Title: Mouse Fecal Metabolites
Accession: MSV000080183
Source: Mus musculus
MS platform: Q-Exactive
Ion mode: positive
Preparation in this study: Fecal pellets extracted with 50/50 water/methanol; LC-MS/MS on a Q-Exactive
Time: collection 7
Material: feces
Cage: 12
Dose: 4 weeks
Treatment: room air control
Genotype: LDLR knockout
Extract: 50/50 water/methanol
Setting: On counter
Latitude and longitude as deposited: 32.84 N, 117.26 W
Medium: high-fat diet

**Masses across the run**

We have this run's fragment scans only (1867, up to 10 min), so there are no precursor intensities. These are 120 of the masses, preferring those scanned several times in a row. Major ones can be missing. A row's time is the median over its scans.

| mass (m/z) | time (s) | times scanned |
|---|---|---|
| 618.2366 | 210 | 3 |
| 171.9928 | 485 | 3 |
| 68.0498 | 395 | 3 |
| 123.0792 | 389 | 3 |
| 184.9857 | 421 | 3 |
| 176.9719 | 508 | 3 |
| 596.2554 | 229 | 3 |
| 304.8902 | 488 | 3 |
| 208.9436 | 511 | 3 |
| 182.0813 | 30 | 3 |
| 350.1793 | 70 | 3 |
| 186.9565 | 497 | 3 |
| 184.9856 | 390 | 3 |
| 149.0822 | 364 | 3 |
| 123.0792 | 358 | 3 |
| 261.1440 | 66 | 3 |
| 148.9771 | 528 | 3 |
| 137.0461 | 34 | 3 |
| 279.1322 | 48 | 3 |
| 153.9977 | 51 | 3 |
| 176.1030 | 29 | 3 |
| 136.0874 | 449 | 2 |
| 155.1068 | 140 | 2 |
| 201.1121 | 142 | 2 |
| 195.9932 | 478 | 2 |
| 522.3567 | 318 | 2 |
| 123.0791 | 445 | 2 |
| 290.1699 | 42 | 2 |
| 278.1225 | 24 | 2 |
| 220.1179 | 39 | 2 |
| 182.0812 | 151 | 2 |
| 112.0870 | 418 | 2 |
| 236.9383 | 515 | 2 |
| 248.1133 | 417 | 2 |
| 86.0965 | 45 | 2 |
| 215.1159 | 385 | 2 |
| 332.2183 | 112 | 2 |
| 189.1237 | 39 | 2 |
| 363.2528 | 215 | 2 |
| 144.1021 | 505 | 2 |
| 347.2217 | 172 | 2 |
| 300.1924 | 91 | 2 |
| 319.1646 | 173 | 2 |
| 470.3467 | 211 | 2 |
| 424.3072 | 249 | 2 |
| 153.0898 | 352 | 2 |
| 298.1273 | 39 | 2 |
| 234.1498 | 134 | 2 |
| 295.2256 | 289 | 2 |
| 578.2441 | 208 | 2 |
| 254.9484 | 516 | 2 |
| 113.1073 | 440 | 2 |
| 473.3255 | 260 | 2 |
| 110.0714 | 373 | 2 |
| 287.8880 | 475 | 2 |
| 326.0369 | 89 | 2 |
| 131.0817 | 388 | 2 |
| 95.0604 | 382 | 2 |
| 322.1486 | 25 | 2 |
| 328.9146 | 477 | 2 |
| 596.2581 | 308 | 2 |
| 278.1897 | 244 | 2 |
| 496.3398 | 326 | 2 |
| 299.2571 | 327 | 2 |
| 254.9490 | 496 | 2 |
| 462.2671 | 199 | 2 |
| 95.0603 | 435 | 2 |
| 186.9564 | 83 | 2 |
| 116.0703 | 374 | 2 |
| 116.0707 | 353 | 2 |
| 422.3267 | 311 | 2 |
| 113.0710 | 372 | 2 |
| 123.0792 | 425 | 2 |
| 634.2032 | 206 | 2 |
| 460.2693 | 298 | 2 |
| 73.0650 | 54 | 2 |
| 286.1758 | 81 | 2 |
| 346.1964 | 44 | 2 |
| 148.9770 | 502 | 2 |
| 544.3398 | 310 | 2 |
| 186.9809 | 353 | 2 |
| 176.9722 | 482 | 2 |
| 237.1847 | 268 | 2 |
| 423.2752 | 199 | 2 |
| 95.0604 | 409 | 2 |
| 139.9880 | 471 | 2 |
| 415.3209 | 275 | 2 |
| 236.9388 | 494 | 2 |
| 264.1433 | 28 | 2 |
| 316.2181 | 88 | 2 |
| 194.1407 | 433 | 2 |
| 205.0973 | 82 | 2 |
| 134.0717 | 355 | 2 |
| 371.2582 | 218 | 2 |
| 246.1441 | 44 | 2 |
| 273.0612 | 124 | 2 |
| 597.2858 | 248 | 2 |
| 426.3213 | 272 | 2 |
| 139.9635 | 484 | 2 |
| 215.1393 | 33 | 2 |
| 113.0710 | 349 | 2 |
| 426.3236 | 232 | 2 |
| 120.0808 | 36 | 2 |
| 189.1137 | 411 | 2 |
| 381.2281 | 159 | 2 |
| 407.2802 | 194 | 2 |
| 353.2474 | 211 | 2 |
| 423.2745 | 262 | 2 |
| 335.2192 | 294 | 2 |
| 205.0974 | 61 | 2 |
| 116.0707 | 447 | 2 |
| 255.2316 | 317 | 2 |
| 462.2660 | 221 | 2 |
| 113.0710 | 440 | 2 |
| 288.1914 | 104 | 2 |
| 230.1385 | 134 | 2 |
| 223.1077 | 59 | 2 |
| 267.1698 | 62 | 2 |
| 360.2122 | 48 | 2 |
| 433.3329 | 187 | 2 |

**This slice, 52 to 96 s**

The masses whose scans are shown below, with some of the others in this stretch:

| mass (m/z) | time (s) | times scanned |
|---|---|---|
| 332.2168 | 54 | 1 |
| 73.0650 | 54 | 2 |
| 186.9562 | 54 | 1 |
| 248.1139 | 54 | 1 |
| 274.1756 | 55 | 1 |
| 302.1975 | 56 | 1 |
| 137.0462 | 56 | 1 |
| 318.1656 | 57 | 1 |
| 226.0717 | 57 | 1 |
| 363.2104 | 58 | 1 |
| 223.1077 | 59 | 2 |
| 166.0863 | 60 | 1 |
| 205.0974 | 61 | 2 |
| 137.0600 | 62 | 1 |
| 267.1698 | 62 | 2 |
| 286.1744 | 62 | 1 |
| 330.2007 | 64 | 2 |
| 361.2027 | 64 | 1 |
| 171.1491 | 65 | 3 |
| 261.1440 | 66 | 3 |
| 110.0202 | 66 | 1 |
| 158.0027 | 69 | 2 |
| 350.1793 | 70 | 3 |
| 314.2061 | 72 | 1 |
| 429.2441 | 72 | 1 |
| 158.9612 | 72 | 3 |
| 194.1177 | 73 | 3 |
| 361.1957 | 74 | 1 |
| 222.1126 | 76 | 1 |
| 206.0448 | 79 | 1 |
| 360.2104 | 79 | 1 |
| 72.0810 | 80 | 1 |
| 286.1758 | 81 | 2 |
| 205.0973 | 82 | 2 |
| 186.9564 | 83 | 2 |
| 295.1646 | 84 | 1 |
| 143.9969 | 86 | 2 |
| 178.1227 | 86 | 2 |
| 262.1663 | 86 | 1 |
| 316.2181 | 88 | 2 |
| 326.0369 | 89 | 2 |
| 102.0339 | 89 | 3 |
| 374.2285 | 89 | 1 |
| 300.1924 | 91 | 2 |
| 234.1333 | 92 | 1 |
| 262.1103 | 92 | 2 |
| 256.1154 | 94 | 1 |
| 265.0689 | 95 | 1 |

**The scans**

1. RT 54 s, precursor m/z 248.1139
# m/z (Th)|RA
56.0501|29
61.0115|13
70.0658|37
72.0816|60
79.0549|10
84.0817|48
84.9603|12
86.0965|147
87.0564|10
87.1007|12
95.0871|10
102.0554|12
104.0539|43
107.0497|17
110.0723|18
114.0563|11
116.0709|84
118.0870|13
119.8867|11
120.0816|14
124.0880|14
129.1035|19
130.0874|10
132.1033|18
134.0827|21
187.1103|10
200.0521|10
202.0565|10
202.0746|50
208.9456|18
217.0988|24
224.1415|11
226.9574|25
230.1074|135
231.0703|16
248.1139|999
Likely formula C11H13N5O2 ([M+H]+, ion C11H14N5O2+).

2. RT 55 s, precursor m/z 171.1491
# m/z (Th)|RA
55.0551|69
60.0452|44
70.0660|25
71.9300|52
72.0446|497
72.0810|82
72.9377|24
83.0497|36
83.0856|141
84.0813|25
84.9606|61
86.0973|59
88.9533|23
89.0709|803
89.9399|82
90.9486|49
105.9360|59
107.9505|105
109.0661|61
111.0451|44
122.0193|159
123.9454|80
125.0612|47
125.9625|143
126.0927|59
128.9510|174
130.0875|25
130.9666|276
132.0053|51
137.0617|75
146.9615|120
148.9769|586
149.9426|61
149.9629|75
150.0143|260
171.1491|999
[M+H]+ of C9H18N2O; a weak lead is 3-Cyclohexyl-1,1-dimethylurea, CN(C)C(=O)NC1CCCCC1 or something close to it.

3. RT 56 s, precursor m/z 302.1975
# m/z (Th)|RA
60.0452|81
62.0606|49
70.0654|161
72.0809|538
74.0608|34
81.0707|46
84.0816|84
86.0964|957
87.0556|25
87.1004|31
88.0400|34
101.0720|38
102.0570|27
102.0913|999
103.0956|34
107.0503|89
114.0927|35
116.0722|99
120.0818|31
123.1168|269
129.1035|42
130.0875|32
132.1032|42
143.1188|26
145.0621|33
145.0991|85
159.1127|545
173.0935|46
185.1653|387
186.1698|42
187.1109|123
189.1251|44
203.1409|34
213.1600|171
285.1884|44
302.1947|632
Best ion formula, uncertain: C15H28NO5+.
Annotated peaks:
m/z 60.0452 C2H6NO+
m/z 62.0606 C2H8NO+
m/z 70.0654 C4H8N+
m/z 72.0809 C4H10N+
m/z 81.0707 C6H9+
m/z 84.0816 C5H10N+
m/z 86.0964 C5H12N+
m/z 102.0913 C5H12NO+
m/z 123.1168 C9H15+ (loss of C6H13NO5)
m/z 187.1109 C13H15O+
m/z 302.1947 C15H28NO5+ (precursor)

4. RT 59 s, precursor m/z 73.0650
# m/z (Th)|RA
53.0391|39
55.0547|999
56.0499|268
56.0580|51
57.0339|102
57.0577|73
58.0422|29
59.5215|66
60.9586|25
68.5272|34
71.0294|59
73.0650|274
Likely formula C4H8O ([M+H]+, ion C4H9O+).
Candidates for C4H8O [M+H]+, with the chance of each:
2-methylpropanal, CC(C)C=O: 0.39
Butanone, CCC(C)=O: 0.11
something else: 0.50
Annotated peaks:
m/z 55.0547 C4H7+ (loss of H2O)
m/z 57.0339 C3H5O+ (loss of CH4)
m/z 73.0650 C4H9O+ (precursor)

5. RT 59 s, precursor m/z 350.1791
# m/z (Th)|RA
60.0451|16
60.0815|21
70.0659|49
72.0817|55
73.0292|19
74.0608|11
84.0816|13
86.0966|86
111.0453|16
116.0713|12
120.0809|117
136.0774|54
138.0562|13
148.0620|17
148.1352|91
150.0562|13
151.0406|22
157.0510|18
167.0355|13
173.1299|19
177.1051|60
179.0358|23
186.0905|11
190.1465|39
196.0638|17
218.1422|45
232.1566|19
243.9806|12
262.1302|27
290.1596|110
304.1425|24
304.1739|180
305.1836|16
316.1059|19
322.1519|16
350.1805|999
Best ion formula, uncertain: C15H28NO8+. A better scan would help confirm this.
Annotated peaks:
m/z 60.0451 C2H6NO+
m/z 60.0815 C3H10N+
m/z 70.0659 C4H8N+
m/z 72.0817 C4H10N+
m/z 73.0292 C3H5O2+
m/z 74.0608 C3H8NO+
m/z 84.0816 C5H10N+
m/z 86.0966 C5H12N+
m/z 116.0713 C5H10NO2+
m/z 120.0809 C8H10N+
m/z 186.0905 C12H12NO+
m/z 262.1302 C11H20NO6+ (loss of C4H8O2)
m/z 290.1596 C13H24NO6+ (loss of C2H4O2)
m/z 304.1739 C14H26NO6+ (loss of CH2O2)
m/z 350.1805 C15H28NO8+ (precursor)

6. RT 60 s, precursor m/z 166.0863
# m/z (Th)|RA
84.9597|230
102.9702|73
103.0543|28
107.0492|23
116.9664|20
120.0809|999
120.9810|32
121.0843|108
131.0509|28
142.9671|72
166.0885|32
[M+H]+ of C9H11NO2, probably Phenylalanine, NC(Cc1ccccc1)C(=O)O.
Candidates for C9H11NO2 [M+H]+, with the chance of each:
Phenylalanine, NC(Cc1ccccc1)C(=O)O: 0.88
something else: 0.12
Annotated peaks:
m/z 120.0809 C8H10N+ phenylalanine immonium

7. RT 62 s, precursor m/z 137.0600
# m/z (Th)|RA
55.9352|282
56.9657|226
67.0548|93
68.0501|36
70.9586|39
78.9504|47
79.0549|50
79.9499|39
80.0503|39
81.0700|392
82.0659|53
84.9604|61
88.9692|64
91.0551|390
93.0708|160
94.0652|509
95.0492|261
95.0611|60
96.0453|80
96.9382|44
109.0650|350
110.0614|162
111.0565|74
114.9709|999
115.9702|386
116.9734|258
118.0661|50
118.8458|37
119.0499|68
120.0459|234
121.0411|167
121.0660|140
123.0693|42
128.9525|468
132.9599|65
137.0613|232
Best ion formula, uncertain: C8H9O2+. Possibly formed in the source.

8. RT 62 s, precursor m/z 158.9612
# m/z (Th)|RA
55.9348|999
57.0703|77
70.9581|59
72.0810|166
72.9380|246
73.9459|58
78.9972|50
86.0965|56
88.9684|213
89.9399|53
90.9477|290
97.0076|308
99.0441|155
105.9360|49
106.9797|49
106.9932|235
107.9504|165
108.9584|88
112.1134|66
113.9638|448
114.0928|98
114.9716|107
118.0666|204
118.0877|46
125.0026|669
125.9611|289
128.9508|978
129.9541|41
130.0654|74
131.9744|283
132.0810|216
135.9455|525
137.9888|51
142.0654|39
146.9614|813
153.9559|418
Likely inorganic or metal-containing ion.

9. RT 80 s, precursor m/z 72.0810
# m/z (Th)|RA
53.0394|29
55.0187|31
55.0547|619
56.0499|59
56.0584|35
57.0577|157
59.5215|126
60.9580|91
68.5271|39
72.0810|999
Ion formula C4H10N+; adduct and structure open.
Annotated peaks:
m/z 55.0547 C4H7+ (loss of NH3)
m/z 56.0499 C3H6N+ (loss of CH4)
m/z 72.0810 C4H10N+ (precursor)

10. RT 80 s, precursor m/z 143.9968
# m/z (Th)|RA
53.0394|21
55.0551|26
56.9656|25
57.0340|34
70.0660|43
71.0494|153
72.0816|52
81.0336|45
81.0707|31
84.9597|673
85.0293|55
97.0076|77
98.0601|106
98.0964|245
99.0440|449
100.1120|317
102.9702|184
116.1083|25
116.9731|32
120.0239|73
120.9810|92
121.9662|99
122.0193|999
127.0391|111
Likely inorganic or metal-containing ion. A better scan would help confirm this.

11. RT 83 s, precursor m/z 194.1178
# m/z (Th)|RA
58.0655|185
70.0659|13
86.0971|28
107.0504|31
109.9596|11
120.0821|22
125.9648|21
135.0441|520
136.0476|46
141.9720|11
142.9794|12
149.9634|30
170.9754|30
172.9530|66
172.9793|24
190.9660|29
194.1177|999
Likely formula C11H15NO2 ([M+H]+, ion C11H16NO2+). A better scan would help confirm this.
Annotated peaks:
m/z 58.0655 C3H8N+ (loss of C8H8O2)
m/z 86.0971 C5H12N+ (loss of C6H4O2)
m/z 135.0441 C8H7O2+ (loss of C3H9N)
m/z 194.1177 C11H16NO2+ (precursor)

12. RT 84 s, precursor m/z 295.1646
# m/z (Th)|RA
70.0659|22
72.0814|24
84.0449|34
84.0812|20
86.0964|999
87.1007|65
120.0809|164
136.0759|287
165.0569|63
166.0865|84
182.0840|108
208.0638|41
[M+H]+ of C15H22N2O4; a weak lead is H-Leu-Tyr-OH, CC(C)CC(N)C(=O)NC(Cc1ccc(O)cc1)C(=O)O or something close to it.
Annotated peaks:
m/z 86.0964 C5H12N+
m/z 120.0809 C8H10N+ (loss of C7H13NO4)
m/z 136.0759 C8H10NO+ (loss of C7H13NO3)
m/z 166.0865 C9H12NO2+ (loss of C6H11NO2)
m/z 182.0840 C12H10N2+•

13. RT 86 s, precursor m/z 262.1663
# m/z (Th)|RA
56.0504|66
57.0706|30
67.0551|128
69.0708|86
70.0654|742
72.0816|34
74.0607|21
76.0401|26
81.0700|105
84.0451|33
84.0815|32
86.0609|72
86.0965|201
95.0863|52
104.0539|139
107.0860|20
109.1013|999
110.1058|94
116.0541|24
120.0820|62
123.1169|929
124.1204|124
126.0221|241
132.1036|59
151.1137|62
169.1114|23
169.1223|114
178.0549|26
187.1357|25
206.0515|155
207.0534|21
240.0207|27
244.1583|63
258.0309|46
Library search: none. Ranked ion formulas (unconfirmed): C12H24NO5+ 0.55. If right, neutral C12H23NO5, [M+H]+. If C12H24NO5+: assigned ions: 169.1223 C10H17O2+, 123.1169 C9H15+, 109.1013 C8H13+, 95.0863 C7H11+, 86.0965 C5H12N+, 86.0609 C4H8NO+, 81.0700 C6H9+, 70.0654 C4H8N+, 69.0708 C5H9+, 67.0551 C5H7+, 56.0504 C3H6N+.

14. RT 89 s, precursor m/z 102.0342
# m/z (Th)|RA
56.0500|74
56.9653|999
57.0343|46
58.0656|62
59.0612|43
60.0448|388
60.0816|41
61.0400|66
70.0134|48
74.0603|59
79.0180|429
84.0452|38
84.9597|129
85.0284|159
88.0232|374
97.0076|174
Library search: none. Formula: undetermined.

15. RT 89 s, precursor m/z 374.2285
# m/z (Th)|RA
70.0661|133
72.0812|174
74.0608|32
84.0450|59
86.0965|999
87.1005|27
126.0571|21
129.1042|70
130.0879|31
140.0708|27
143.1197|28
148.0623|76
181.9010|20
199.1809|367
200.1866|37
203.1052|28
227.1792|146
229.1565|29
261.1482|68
[M+H]+ of C17H31N3O6; a weak lead is Ile-Ile-Glu, CCC(C)C(N)C(=O)NC(C(=O)NC(CCC(=O)O)C(=O)O)C(C)CC or something close to it.
Candidates for C17H31N3O6 [M+H]+, with the chance of each:
Ile-Ile-Glu, CCC(C)C(N)C(=O)NC(C(=O)NC(CCC(=O)O)C(=O)O)C(C)CC: 0.16
Leu-Leu-Glu, CC(C)CC(N)C(=O)NC(CC(C)C)C(=O)NC(CCC(=O)O)C(=O)O: 0.10
Ile-Leu-Glu, CCC(C)C(N)C(=O)NC(CC(C)C)C(=O)NC(CCC(=O)O)C(=O)O: 0.07
Leu-Ile-Glu, CCC(C)C(NC(=O)C(N)CC(C)C)C(=O)NC(CCC(=O)O)C(=O)O: 0.05
something else: 0.62
Annotated peaks:
m/z 70.0661 C4H8N+
m/z 72.0812 C4H10N+
m/z 84.0450 C4H6NO+
m/z 86.0965 C5H12N+
m/z 199.1809 C11H23N2O+ (loss of C6H9NO5)
m/z 261.1482 C16H21O3+

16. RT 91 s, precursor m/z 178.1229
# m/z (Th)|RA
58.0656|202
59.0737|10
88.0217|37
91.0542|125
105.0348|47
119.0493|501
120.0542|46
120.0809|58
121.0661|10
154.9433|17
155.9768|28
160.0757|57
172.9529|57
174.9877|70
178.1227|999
Ion formula C11H16NO+; adduct and structure open. A better scan would help confirm this.
Candidates for C11H16NO [M]+, with the chance of each:
(2-formylphenyl)methyl-trimethylazanium, C[N+](C)(C)Cc1ccccc1C=O: 0.25
(3-formylphenyl)methyl-trimethylazanium, C[N+](C)(C)Cc1cccc(C=O)c1: 0.20
trimethyl(phenacyl)azanium, C[N+](C)(C)CC(=O)c1ccccc1: 0.09
something else: 0.46
Annotated peaks:
m/z 58.0656 C3H8N+ (loss of C8H8O)
m/z 91.0542 C7H7+ (loss of C4H9NO)
m/z 119.0493 C8H7O+ (loss of C3H9N)
m/z 120.0809 C8H10N+ (loss of C3H6O)
m/z 178.1227 C11H16NO+ (precursor)

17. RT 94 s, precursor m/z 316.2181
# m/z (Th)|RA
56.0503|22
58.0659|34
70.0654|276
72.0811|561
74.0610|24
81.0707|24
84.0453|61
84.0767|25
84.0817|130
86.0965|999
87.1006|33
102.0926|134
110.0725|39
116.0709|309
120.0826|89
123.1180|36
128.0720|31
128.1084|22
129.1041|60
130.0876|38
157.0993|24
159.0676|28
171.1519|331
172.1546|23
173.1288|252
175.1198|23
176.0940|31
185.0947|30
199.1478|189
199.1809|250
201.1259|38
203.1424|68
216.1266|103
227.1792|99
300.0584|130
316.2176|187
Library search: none. Formula: undetermined. Low-mass fragments fit 116.0709 C5H10NO2+, 86.0965 C5H12N+, 84.0817 C5H10N+, 84.0453 C4H6NO+, 72.0811 C4H10N+, 70.0654 C4H8N+. Possible markers: 86.0965 (leucine or isoleucine immonium), 70.0654 (proline immonium).

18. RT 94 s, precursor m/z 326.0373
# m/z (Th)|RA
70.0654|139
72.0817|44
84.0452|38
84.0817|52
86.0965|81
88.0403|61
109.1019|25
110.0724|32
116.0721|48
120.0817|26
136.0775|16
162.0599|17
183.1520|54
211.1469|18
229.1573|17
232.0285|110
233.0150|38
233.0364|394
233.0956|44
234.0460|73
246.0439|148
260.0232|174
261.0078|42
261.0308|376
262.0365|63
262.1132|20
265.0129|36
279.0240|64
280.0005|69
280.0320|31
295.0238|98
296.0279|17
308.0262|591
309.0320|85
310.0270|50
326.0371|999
[M+H]+ of C11H11N5O3S2, probably Urothion, CSc1c(C(O)CO)sc2nc3nc(N)[nH]c(=O)c3nc12.
Candidates for C11H11N5O3S2 [M+H]+, with the chance of each:
Urothion, CSc1c(C(O)CO)sc2nc3nc(N)[nH]c(=O)c3nc12: 0.77
something else: 0.23
Annotated peaks:
m/z 70.0654 C4H8N+
m/z 84.0452 C4H6NO+
m/z 88.0403 C3H6NO2+
m/z 120.0817 C8H10N+
m/z 232.0285 C9H6N5OS+ (loss of C2H6O2S)
m/z 233.0150 C6H9N4O2S2+ (loss of C5H3NO)
m/z 233.0364 C9H7N5OS+•
m/z 246.0439 C10H8N5OS+ (loss of CH4O2S)
m/z 260.0232 C10H6N5O2S+
m/z 261.0308 C10H7N5O2S+•
m/z 279.0240 C10H9N5OS2+•
m/z 280.0320 C10H10N5OS2+ (loss of CH2O2)
m/z 308.0262 C11H10N5O2S2+ (loss of H2O)
m/z 326.0371 C11H12N5O3S2+ (precursor)

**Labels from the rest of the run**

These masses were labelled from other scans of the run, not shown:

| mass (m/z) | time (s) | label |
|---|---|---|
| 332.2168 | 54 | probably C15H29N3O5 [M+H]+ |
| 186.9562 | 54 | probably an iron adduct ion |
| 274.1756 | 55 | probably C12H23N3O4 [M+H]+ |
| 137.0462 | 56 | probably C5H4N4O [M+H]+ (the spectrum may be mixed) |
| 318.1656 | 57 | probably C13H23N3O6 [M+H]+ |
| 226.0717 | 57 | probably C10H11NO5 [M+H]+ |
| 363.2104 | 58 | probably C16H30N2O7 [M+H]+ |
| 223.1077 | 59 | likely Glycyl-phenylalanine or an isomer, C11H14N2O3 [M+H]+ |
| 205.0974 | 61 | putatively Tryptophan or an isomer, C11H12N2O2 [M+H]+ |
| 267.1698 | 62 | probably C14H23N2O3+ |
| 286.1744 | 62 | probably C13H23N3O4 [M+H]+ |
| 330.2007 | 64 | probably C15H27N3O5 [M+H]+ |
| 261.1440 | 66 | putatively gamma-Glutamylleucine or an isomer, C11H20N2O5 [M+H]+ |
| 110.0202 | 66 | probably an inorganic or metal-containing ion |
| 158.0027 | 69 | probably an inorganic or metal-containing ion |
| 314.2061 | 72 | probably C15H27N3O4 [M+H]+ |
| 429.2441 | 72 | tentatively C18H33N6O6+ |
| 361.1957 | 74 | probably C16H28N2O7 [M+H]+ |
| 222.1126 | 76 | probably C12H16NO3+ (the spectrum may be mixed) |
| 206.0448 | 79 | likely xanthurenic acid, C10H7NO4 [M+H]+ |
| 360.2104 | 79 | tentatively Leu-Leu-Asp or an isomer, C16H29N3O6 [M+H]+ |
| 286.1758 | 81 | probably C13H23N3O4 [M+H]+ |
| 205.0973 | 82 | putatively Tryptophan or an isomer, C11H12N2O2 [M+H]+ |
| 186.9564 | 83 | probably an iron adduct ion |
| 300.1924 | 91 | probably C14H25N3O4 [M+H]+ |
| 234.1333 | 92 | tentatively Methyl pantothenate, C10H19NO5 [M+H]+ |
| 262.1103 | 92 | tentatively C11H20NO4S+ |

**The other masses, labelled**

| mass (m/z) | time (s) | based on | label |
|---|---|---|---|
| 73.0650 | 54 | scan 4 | probably C4H8O [M+H]+ |
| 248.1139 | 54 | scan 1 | probably C11H13N5O2 [M+H]+ |
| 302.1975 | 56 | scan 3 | tentatively C15H28NO5+ |
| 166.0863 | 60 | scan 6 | likely Phenylalanine, C9H11NO2 [M+H]+ |
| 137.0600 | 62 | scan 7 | tentatively C8H9O2+ |
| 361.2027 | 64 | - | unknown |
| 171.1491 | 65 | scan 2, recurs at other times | tentatively 3-Cyclohexyl-1,1-dimethylurea or an isomer, C9H18N2O [M+H]+ (perhaps background, or a peak's tail) |
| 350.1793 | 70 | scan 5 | tentatively C15H28NO8+ |
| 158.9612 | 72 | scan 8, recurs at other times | probably an inorganic or metal-containing ion (perhaps background, or a peak's tail) |
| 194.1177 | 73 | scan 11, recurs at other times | probably C11H15NO2 [M+H]+ (perhaps background, or a peak's tail) |
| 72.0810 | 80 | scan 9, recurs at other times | C4H10N+ (perhaps background, or a peak's tail) |
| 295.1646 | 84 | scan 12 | tentatively H-Leu-Tyr-OH or an isomer, C15H22N2O4 [M+H]+ |
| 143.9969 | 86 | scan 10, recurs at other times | probably an inorganic or metal-containing ion (perhaps background, or a peak's tail) |
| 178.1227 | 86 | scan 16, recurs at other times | probably C11H16NO+ (perhaps background, or a peak's tail) |
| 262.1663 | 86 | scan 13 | unknown |
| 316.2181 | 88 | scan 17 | unknown |
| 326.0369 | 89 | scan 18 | likely Urothion, C11H11N5O3S2 [M+H]+ |
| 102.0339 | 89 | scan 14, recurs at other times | unknown (perhaps background, or a peak's tail) |
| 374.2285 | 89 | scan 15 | tentatively Ile-Ile-Glu or an isomer, C17H31N3O6 [M+H]+ |
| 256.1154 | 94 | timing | probably [M+Na]+ of the molecule that gives 234.1333 (tentatively Methyl pantothenate) |
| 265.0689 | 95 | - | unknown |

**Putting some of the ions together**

- At 92 s, 2 masses probably come from one molecule, tentatively Methyl pantothenate (C10H19NO5): 234.1333 [M+H]+ and 256.1154 [M+Na]+.